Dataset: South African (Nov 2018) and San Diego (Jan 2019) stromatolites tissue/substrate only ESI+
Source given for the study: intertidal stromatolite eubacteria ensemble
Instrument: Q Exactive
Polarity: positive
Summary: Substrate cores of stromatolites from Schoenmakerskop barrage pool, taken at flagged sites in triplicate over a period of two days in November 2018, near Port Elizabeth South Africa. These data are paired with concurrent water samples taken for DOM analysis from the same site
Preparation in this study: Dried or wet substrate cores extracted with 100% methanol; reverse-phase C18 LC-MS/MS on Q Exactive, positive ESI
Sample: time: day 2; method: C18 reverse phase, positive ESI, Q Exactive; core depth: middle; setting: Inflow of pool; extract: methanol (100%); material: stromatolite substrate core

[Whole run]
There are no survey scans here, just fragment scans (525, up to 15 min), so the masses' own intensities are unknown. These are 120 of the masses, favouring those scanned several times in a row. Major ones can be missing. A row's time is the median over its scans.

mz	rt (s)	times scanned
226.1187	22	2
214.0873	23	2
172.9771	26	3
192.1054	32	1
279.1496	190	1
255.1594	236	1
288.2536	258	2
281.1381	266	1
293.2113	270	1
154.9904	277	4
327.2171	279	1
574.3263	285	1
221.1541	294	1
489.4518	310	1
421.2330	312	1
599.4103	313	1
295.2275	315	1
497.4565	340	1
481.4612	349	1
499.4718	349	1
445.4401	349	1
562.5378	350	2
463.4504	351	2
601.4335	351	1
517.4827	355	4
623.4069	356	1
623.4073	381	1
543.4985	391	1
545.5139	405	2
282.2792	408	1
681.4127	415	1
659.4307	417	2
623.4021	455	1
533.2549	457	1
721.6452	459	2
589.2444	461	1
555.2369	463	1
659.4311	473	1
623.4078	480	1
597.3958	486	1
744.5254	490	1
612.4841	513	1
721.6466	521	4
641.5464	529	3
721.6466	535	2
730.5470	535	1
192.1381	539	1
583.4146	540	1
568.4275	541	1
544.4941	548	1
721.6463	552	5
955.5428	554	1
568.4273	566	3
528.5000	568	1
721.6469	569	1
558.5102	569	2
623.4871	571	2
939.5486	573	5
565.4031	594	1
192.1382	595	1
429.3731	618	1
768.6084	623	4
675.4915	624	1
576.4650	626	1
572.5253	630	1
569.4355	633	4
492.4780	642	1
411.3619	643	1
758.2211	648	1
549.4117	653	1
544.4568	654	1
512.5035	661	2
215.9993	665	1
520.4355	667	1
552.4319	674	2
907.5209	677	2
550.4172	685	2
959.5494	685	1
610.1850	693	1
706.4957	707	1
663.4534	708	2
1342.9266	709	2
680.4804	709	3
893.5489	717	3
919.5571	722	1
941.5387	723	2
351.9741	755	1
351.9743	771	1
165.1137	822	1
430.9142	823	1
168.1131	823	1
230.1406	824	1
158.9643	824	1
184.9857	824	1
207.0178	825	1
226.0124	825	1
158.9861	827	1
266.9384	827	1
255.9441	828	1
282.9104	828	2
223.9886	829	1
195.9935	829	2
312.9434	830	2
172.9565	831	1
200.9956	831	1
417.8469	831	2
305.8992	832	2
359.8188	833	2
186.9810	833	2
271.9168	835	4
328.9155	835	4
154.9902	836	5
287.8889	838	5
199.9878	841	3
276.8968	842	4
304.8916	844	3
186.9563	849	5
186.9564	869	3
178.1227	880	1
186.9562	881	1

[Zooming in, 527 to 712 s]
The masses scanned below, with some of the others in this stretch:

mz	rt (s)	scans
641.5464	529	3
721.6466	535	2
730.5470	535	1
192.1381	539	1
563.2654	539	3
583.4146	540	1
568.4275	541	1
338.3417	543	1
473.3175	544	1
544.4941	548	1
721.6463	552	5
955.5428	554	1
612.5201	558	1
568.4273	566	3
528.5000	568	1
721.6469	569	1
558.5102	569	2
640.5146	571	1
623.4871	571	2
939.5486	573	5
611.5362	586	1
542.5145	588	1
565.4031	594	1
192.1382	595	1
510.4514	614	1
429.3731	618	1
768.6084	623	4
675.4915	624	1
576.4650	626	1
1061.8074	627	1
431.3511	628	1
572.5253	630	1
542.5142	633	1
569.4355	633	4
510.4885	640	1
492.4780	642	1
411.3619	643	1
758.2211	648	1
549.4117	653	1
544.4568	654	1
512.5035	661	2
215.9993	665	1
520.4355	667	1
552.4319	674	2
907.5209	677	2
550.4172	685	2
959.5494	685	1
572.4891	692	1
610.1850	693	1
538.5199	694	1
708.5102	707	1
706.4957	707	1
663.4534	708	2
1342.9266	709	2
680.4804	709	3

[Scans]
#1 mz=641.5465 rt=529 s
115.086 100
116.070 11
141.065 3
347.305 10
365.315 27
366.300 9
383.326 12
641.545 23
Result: Likely formula C37H72N2O6 ([M+H]+, ion C37H73N2O6+). Likely class: Carboxylic acids and derivatives.
Assigned peaks:
- 115.086 C5H11N2O+
- 116.070 C5H10NO2+
- 347.305 C22H39N2O+
- 365.315 C22H41N2O2+
- 366.300 C22H40NO3+
- 383.326 C22H43N2O3+
- 641.545 C37H73N2O6+ (precursor)
Chance of each structure for C37H72N2O6 [M+H]+:
- CC(C)CCCCCCCCCCCC(CC(=O)NC(CCCN)C(=O)O)OC(=O)CC(O)CCCCCCCCCC(C)C (in silico): 12%
- CC(C)CCCCCCCCCCCC(O)CC(=O)NC(CCCN)C(=O)OC(CCCCCCCCCC(C)C)CC(=O)O (in silico): 4%
- something else: 84%

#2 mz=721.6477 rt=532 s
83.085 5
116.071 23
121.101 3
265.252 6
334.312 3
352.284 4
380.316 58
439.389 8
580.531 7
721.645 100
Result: By mass alone: 121.101 C9H13+, 116.071 C5H10NO2+, 83.085 C6H11+. Ranked ion formulas (unconfirmed): C44H85N2O5+, score 0.17.

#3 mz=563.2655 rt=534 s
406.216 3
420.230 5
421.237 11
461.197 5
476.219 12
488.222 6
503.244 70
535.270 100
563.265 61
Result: Ion formula probably C34H35N4O4+. Likely class: Tetrapyrroles and derivatives.
Assigned peaks:
- 461.197 C29H25N4O2+
- 476.219 C30H28N4O2+•
- 488.222 C33H30NO3+ (loss of CH5N3O)
- 503.244 C32H31N4O2+ (loss of C2H4O2)
- 535.270 C33H35N4O3+ (loss of CO)
- 563.265 C34H35N4O4+ (precursor)
Chance of each structure for C34H34N4O4 [M+H]+:
- C=CC1=C(C)c2cc3[nH]c(cc4nc(cc5[nH]c(cc1n2)c(C)c5CCC(=O)O)C(CCOC=O)=C4C)c(C)c3C=C: 20%
- something else: 80%

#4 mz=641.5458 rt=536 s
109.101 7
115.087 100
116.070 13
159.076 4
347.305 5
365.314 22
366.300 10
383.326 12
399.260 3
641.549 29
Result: Likely formula C37H72N2O6 ([M+H]+, ion C37H73N2O6+). Likely class: Carboxylic acids and derivatives.
Assigned peaks:
- 109.101 C8H13+
- 115.087 C5H11N2O+
- 116.070 C5H10NO2+
- 159.076 C6H11N2O3+
- 347.305 C22H39N2O+
- 365.314 C22H41N2O2+
- 366.300 C22H40NO3+
- 383.326 C22H43N2O3+
- 641.549 C37H73N2O6+ (precursor)
Chance of each structure for C37H72N2O6 [M+H]+:
- CC(C)CCCCCCCCCCCC(CC(=O)NC(CCCN)C(=O)O)OC(=O)CC(O)CCCCCCCCCC(C)C (in silico): 12%
- CC(C)CCCCCCCCCCCC(O)CC(=O)NC(CCCN)C(=O)OC(CCCCCCCCCC(C)C)CC(=O)O (in silico): 4%
- something else: 84%

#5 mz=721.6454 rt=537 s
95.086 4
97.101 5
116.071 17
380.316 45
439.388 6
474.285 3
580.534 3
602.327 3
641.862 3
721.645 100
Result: By mass alone: 116.071 C5H10NO2+, 97.101 C7H13+, 95.086 C7H11+. Ranked ion formulas (unconfirmed): C44H85N2O5+, score 0.47.

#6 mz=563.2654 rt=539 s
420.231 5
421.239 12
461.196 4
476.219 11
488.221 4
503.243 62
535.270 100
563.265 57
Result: Ion formula probably C34H35N4O4+. Likely class: Tetrapyrroles and derivatives.
Assigned peaks:
- 420.231 C30H30NO+
- 476.219 C32H30NO3+ (loss of C2H5N3O)
- 503.243 C32H31N4O2+ (loss of C2H4O2)
- 535.270 C33H35N4O3+ (loss of CO)
- 563.265 C34H35N4O4+ (precursor)
Chance of each structure for C34H34N4O4 [M+H]+:
- C=CC1=C(C)c2cc3[nH]c(cc4nc(cc5[nH]c(cc1n2)c(C)c5CCC(=O)O)C(CCOC=O)=C4C)c(C)c3C=C: 20%
- something else: 80%

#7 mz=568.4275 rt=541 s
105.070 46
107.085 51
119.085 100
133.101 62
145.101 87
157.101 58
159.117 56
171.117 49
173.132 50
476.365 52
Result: By mass alone: 173.132 C13H17+, 171.117 C13H15+, 159.117 C12H15+, 157.101 C12H13+, 145.101 C11H13+, 133.101 C10H13+, 119.085 C9H11+, 107.085 C8H11+, 105.070 C8H9+. Ranked ion formulas (unconfirmed): C36H59NO2P+, score 0.13.

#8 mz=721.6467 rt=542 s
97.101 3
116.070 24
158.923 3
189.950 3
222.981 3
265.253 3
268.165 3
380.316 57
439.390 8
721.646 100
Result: By mass alone: 116.070 C5H10NO2+, 97.101 C7H13+. Ranked ion formulas (unconfirmed): C44H85N2O5+, score 0.23.

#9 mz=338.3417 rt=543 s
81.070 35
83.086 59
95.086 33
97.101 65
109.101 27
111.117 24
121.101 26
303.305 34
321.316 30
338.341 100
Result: Likely formula C22H43NO ([M+H]+, ion C22H44NO+). Likely class: Fatty Acyls.
Assigned peaks:
- 81.070 C6H9+
- 83.086 C6H11+
- 95.086 C7H11+
- 97.101 C7H13+
- 109.101 C8H13+
- 111.117 C8H15+
- 121.101 C9H13+
- 303.305 C22H39+ (loss of H2O + NH3)
- 321.316 C22H41O+ (loss of NH3)
- 338.341 C22H44NO+ (precursor)

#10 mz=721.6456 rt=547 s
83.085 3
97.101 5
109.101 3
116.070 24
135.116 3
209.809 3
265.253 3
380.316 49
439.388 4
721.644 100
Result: By mass alone: 135.116 C10H15+, 116.070 C5H10NO2+, 109.101 C8H13+, 97.101 C7H13+, 83.085 C6H11+. Ranked ion formulas (unconfirmed): C44H85N2O5+, score 0.43.

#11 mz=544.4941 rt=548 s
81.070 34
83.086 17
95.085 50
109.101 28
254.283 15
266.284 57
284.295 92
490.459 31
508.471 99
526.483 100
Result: Tentatively the lipid Cer 32:0;O4 (C32H65NO5, [M+H]+).
Assigned peaks:
- 81.070 C6H9+
- 83.086 C6H11+
- 95.085 C7H11+
- 109.101 C8H13+
- 254.283 C17H36N+
- 266.284 C18H36N+
- 284.295 C18H38NO+
- 490.459 C32H60NO2+ (loss of 3 H2O)
- 508.471 C32H62NO3+ (loss of 2 H2O)
- 526.483 C32H64NO4+ (loss of H2O)

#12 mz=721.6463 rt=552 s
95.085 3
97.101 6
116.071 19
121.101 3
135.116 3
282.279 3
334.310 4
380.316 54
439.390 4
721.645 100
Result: By mass alone: 135.116 C10H15+, 116.071 C5H10NO2+, 97.101 C7H13+, 95.085 C7H11+. Ranked ion formulas (unconfirmed): C44H85N2O5+, score 0.48.

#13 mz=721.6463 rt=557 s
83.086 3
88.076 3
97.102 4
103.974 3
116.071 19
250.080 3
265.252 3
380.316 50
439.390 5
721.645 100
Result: By mass alone: 116.071 C5H10NO2+, 97.102 C7H13+, 88.076 C4H10NO+, 83.086 C6H11+. Ranked ion formulas (unconfirmed): C44H85N2O5+, score 0.28.

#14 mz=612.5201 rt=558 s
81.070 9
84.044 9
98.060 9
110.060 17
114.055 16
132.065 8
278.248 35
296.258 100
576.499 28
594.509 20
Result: Tentatively the lipid Cer 36:2;O5 (C36H69NO6, [M+H]+).
Assigned peaks:
- 81.070 C6H9+
- 84.044 C4H6NO+
- 98.060 C5H8NO+
- 110.060 C6H8NO+
- 114.055 C5H8NO2+
- 132.065 C5H10NO3+
- 278.248 C18H32NO+
- 296.258 C18H34NO2+
- 576.499 C36H66NO4+ (loss of 2 H2O)
- 594.509 C36H68NO5+ (loss of H2O)

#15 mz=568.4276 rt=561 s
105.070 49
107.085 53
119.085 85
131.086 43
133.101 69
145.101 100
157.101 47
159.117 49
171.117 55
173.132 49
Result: By mass alone: 173.132 C13H17+, 171.117 C13H15+, 159.117 C12H15+, 157.101 C12H13+, 145.101 C11H13+, 133.101 C10H13+, 131.086 C10H11+, 119.085 C9H11+, 107.085 C8H11+, 105.070 C8H9+. Ranked ion formulas (unconfirmed): C36H59NO2P+, score 0.14.

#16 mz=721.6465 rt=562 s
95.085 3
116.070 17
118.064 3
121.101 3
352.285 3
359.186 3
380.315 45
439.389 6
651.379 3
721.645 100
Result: By mass alone: 121.101 C9H13+, 116.070 C5H10NO2+, 95.085 C7H11+. Ranked ion formulas (unconfirmed): C44H85N2O5+, score 0.40.

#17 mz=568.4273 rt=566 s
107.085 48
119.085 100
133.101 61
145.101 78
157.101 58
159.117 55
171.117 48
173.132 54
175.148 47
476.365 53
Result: By mass alone: 173.132 C13H17+, 171.117 C13H15+, 159.117 C12H15+, 157.101 C12H13+, 145.101 C11H13+, 133.101 C10H13+, 119.085 C9H11+, 107.085 C8H11+. Ranked ion formulas (unconfirmed): C36H59NO2P+, score 0.12.

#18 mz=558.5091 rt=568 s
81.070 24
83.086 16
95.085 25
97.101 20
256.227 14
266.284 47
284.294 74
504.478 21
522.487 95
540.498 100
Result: Likely the lipid Cer 33:0;O4 (C33H67NO5, [M+H]+).
Assigned peaks:
- 81.070 C6H9+
- 83.086 C6H11+
- 95.085 C7H11+
- 97.101 C7H13+
- 256.227 C15H30NO2+
- 266.284 C18H36N+
- 284.294 C18H38NO+
- 504.478 C33H62NO2+ (loss of 3 H2O)
- 522.487 C33H64NO3+ (loss of 2 H2O)
- 540.498 C33H66NO4+ (loss of H2O)

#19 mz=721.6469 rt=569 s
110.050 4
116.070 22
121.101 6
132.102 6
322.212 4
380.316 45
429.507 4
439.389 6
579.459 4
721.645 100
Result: By mass alone: 132.102 C6H14NO2+, 121.101 C9H13+, 116.070 C5H10NO2+. Ranked ion formulas (unconfirmed): C44H85N2O5+, score 0.19.

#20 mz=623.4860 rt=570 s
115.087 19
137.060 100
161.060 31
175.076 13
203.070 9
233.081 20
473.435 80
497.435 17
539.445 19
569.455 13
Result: Likely formula C37H66O7 ([M+H]+, ion C37H67O7+).
Assigned peaks:
- 137.060 C8H9O2+
- 161.060 C10H9O2+
- 175.076 C11H11O2+
- 203.070 C12H11O3+
- 233.081 C13H13O4+
- 473.435 C32H57O2+
- 497.435 C34H57O2+
- 539.445 C36H59O3+
- 569.455 C37H61O4+ (loss of 3 H2O)

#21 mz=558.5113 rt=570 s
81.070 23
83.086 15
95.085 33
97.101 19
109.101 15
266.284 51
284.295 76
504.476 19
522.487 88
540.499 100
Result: Likely the lipid Cer 33:0;O4 (C33H67NO5, [M+H]+).
Assigned peaks:
- 81.070 C6H9+
- 83.086 C6H11+
- 95.085 C7H11+
- 97.101 C7H13+
- 109.101 C8H13+
- 266.284 C18H36N+
- 284.295 C18H38NO+
- 504.476 C33H62NO2+ (loss of 3 H2O)
- 522.487 C33H64NO3+ (loss of 2 H2O)
- 540.499 C33H66NO4+ (loss of H2O)

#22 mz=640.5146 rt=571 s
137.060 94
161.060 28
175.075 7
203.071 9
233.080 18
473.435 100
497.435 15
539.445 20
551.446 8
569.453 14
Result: Elutes with scan 20, and the two masses fit one molecule, C37H66O7, as [M+H]+ there and [M+NH4]+ here. The ion is then C37H70NO7+.
Assigned peaks:
- 137.060 C8H9O2+
- 161.060 C10H9O2+
- 175.075 C11H11O2+
- 203.071 C12H11O3+
- 233.080 C13H13O4+
- 473.435 C32H57O2+
- 497.435 C34H57O2+
- 539.445 C36H59O3+
- 551.446 C37H59O3+
- 569.453 C37H61O4+

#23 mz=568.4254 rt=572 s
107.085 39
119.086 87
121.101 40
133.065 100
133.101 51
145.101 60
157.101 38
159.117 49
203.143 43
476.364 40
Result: By mass alone: 159.117 C12H15+, 157.101 C12H13+, 145.101 C11H13+, 133.101 C10H13+, 121.101 C9H13+, 119.086 C9H11+, 107.085 C8H11+. Ranked ion formulas (unconfirmed): C38H54N3O+, score 0.10.

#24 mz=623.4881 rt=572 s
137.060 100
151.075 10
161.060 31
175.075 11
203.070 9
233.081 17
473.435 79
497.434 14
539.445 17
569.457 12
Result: Likely formula C37H66O7 ([M+H]+, ion C37H67O7+).
Assigned peaks:
- 137.060 C8H9O2+
- 151.075 C9H11O2+
- 161.060 C10H9O2+
- 175.075 C11H11O2+
- 203.070 C12H11O3+
- 233.081 C13H13O4+
- 473.435 C32H57O2+
- 497.434 C34H57O2+
- 539.445 C36H59O3+
- 569.457 C37H61O4+ (loss of 3 H2O)

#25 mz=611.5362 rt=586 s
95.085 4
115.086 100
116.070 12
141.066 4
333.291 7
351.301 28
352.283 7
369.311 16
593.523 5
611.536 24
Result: Likely formula C36H70N2O5 ([M+H]+, ion C36H71N2O5+). Likely class: Carboxylic acids and derivatives.
Assigned peaks:
- 95.085 C7H11+
- 115.086 C5H11N2O+
- 116.070 C5H10NO2+
- 333.291 C21H37N2O+
- 351.301 C21H39N2O2+
- 352.283 C21H38NO3+
- 369.311 C21H41N2O3+
- 593.523 C36H69N2O4+ (loss of H2O)
- 611.536 C36H71N2O5+ (precursor)
Chance of each structure for C36H70N2O5 [M+H]+:
- CCCCCCCCCCCCCC(CC(=O)NC(CCCN)C(=O)O)OC(=O)CCCCCCCCCCCC(C)C (in silico): 8%
- CCCCCCCCCCCCCCC(=O)OC(CCCCCCCCCCCCC)CC(=O)NC(CCCN)C(=O)O (in silico): 3%
- CC(C)CCCCCCCCCCCC(=O)OC(CCCCCCCCCCC(C)C)CC(=O)NC(CCCN)C(=O)O (in silico): 3%
- something else: 86%

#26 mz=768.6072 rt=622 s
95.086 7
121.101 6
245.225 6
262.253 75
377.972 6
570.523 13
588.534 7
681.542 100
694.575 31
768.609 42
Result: By mass alone: 121.101 C9H13+, 95.086 C7H11+.

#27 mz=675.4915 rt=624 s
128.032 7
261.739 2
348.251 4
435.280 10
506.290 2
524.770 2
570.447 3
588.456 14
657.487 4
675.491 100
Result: Likely formula C37H68N2O7 ([M+Na]+, ion C37H68N2NaO7+). Likely class: Carboxylic acids and derivatives.
Assigned peaks:
- 128.032 C3H7NNaO3+
- 348.251 C19H35NNaO3+
- 435.280 C22H40N2NaO5+
- 570.447 C34H61NNaO4+
- 588.456 C34H63NNaO5+ (loss of C3H5NO2)
- 675.491 C37H68N2NaO7+ (precursor)
Chance of each structure for C37H68N2O7 [M+Na]+:
- CC(C)CCCCCCCC=CCCC(=O)OC(CCCCCCCCCCCC(C)C)CC(=O)NCC(=O)NC(CO)C(=O)O: 48%
- CCCCCC=CCCCCCCCC(=O)OC(CCCCCCCC)CCCCCCCC(=O)NCC(=O)NC(CO)C(=O)O: 12%
- something else: 40%

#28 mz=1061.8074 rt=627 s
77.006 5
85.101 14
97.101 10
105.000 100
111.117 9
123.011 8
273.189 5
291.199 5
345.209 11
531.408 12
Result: Ion formula probably C60H117O10S2+.
Assigned peaks:
- 77.006 C2H5OS+
- 85.101 C6H13+
- 97.101 C7H13+
- 105.000 C3H5O2S+
- 111.117 C8H15+
- 123.011 C3H7O3S+
- 273.189 C15H29O2S+
- 291.199 C15H31O3S+
- 345.209 C18H33O4S+

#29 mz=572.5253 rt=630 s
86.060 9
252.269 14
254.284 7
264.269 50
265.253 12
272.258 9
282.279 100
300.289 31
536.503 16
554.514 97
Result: Tentatively the lipid Cer 34:0;O4 (C34H69NO5, [M+H]+).
Assigned peaks:
- 86.060 C4H8NO+
- 252.269 C17H34N+
- 254.284 C17H36N+
- 264.269 C18H34N+
- 265.253 C18H33O+
- 272.258 C16H34NO2+
- 282.279 C18H36NO+
- 300.289 C18H38NO2+
- 536.503 C34H66NO3+ (loss of 2 H2O)
- 554.514 C34H68NO4+ (loss of H2O)

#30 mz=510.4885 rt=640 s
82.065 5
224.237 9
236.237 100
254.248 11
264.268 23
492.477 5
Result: Likely the lipid Cer 32:1;O2 (C32H63NO3, [M+H]+).
Assigned peaks:
- 82.065 C5H8N+
- 224.237 C15H30N+
- 236.237 C16H30N+
- 254.248 C16H32NO+
- 264.268 C18H34N+
- 492.477 C32H62NO2+ (loss of H2O)

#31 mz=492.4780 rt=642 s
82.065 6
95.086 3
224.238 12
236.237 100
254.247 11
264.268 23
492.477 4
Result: Elutes with scan 30, and together they fit one molecule, C32H63NO3, as [M+H]+ there and [M+H-H2O]+ here. Tentatively the lipid Cer 32:1;O2 (C32H63NO3, [M+H-H2O]+).
Assigned peaks:
- 82.065 C5H8N+
- 224.238 C15H30N+
- 236.237 C16H30N+
- 254.247 C16H32NO+
- 264.268 C18H34N+
- 492.477 C32H62NO2+ (precursor)

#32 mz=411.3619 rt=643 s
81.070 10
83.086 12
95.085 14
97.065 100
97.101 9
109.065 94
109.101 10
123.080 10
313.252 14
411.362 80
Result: Likely formula C29H46O ([M+H]+, ion C29H47O+). Likely class: Steroids and steroid derivatives.
Assigned peaks:
- 81.070 C6H9+
- 83.086 C6H11+
- 95.085 C7H11+
- 97.065 C6H9O+
- 97.101 C7H13+
- 109.065 C7H9O+
- 109.101 C8H13+
- 123.080 C8H11O+
- 313.252 C22H33O+ (loss of C7H14)
- 411.362 C29H47O+ (precursor)
Chance of each structure for C29H46O [M+H]+:
- Stigmasta-4,22-dien-3-one, CCC(C=CC(C)C1CCC2C3CCC4=CC(=O)CCC4(C)C3CCC12C)C(C)C: 21%
- C=C(CCC(C)C1CCC2C3CCC4=CC(=O)CCC4(C)C3CCC12C)C(C)CC: 3%
- something else: 76%

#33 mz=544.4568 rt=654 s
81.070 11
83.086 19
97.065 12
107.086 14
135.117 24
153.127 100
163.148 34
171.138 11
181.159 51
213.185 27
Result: Likely formula C31H58O6 ([M+NH4]+, ion C31H62NO6+). Likely class: Fatty Acyls.
Assigned peaks:
- 81.070 C6H9+
- 83.086 C6H11+
- 97.065 C6H9O+
- 107.086 C8H11+
- 135.117 C10H15+
- 153.127 C10H17O+
- 163.148 C12H19+
- 171.138 C10H19O2+
- 181.159 C12H21O+
- 213.185 C13H25O2+

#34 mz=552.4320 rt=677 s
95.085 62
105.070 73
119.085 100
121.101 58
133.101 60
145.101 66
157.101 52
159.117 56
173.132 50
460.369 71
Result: By mass alone: 173.132 C13H17+, 159.117 C12H15+, 157.101 C12H13+, 145.101 C11H13+, 133.101 C10H13+, 121.101 C9H13+, 119.085 C9H11+, 105.070 C8H9+, 95.085 C7H11+.

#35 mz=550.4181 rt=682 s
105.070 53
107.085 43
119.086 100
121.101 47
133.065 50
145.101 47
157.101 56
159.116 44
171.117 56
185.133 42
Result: By mass alone: 171.117 C13H15+, 159.116 C12H15+, 157.101 C12H13+, 145.101 C11H13+, 121.101 C9H13+, 119.086 C9H11+, 107.085 C8H11+, 105.070 C8H9+.

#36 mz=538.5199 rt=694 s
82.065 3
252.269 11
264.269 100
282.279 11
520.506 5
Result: [M+H]+ of Cer 18:1;O2/16:0, C34H67NO3 (rule-based lipid annotation).
Assigned peaks:
- 252.269 C17H34N+
- 264.269 C18H34N+
- 282.279 C18H36NO+
- 520.506 C34H66NO2+ (loss of H2O)

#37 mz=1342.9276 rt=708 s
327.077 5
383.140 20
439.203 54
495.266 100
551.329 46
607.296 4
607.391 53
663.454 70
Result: Likely Tris(2,4-di-tert-butylphenyl)phosphate, CC(C)(C)c1ccc(OP(=O)(Oc2ccc(C(C)(C)C)cc2C(C)(C)C)Oc2ccc(C(C)(C)C)cc2C(C)(C)C)c(C(C)(C)C)c1 (C42H63O4P, [2M+NH4]+). Another ion of the same compound would help confirm this.
Assigned peaks:
- 327.077 C18H16O4P+

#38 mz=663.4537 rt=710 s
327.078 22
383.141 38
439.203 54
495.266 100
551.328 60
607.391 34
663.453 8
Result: Comes out with scan 37, and the two masses fit one molecule, C42H63O4P, as [2M+NH4]+ there and [M+H]+ here. [M+H]+ of Tris(2,4-di-tert-butylphenyl)phosphate (C42H63O4P); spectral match. CC(C)(C)c1ccc(OP(=O)(Oc2ccc(C(C)(C)C)cc2C(C)(C)C)Oc2ccc(C(C)(C)C)cc2C(C)(C)C)c(C(C)(C)C)c1.
Assigned peaks:
- 383.141 C22H24O4P+
- 439.203 C26H32O4P+
- 495.266 C30H40O4P+
- 551.328 C34H48O4P+
- 607.391 C38H56O4P+ (loss of C4H8)
- 663.453 C42H64O4P+ (precursor)

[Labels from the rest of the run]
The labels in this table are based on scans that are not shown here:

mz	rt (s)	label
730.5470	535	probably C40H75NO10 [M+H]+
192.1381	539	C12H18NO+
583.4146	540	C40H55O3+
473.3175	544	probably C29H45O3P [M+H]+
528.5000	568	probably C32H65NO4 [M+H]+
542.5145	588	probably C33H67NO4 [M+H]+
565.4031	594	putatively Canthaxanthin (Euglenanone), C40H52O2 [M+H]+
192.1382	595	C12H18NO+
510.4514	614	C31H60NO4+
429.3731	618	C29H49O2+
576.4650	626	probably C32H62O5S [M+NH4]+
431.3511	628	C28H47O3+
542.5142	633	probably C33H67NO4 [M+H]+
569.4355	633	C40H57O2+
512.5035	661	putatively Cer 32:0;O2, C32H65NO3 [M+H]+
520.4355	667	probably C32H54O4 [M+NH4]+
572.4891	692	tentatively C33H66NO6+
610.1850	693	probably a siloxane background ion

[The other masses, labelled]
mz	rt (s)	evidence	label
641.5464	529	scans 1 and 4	probably C37H72N2O6 [M+H]+
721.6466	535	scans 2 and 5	unknown
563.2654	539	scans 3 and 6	tentatively C34H35N4O4+
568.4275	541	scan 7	unknown
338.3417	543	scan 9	probably C22H43NO [M+H]+
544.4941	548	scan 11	tentatively Cer 32:0;O4, C32H65NO5 [M+H]+
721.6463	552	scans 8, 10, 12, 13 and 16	unknown
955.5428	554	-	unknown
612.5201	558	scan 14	tentatively Cer 36:2;O5, C36H69NO6 [M+H]+
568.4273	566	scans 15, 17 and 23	unknown
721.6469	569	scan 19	unknown
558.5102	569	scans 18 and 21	likely Cer 33:0;O4, C33H67NO5 [M+H]+
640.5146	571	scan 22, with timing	probably [M+NH4]+ of the molecule that gives 623.4871 (C37H66O7)
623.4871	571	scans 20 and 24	probably C37H66O7 [M+H]+
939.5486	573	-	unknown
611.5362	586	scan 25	probably C36H70N2O5 [M+H]+
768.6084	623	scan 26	unknown
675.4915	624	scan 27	probably C37H68N2O7 [M+Na]+
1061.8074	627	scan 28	tentatively C60H117O10S2+
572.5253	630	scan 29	tentatively Cer 34:0;O4, C34H69NO5 [M+H]+
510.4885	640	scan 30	likely Cer 32:1;O2, C32H63NO3 [M+H]+
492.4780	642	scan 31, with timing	probably [M+H-H2O]+ of the molecule that gives 510.4885 (likely Cer 32:1;O2)
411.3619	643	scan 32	probably C29H46O [M+H]+
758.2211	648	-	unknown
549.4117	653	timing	probably [M+Na]+ of the molecule that gives 544.4568 (C31H58O6)
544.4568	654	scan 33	probably C31H58O6 [M+NH4]+
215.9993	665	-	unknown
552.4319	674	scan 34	unknown
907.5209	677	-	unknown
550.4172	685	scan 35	unknown
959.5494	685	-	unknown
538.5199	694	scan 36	Cer 18:1;O2/16:0, C34H67NO3 [M+H]+
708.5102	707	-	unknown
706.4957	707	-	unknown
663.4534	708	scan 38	putatively Tris(2,4-di-tert-butylphenyl)phosphate, C42H63O4P [M+H]+, usually a lab contaminant
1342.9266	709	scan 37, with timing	probably [2M+NH4]+ of the molecule that gives 663.4534 (putatively Tris(2,4-di-tert-butylphenyl)phosphate), usually a lab contaminant
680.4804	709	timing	probably [M+NH4]+ of the molecule that gives 663.4534 (putatively Tris(2,4-di-tert-butylphenyl)phosphate), usually a lab contaminant

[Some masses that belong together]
- At 571 s, 2 masses probably come from one molecule, C37H66O7: 623.4871 [M+H]+ and 640.5146 [M+NH4]+.
- At 640 s, 2 masses probably come from one molecule, likely Cer 32:1;O2 (C32H63NO3): 510.4885 [M+H]+ and 492.4780 [M+H-H2O]+.
- At 654 s, 2 masses probably come from one molecule, C31H58O6: 544.4568 [M+NH4]+ and 549.4117 [M+Na]+.
- At 708 s, 3 masses probably come from one molecule, putatively Tris(2,4-di-tert-butylphenyl)phosphate (C42H63O4P), usually a lab contaminant: 663.4534 [M+H]+, 680.4804 [M+NH4]+ and 1342.9266 [2M+NH4]+.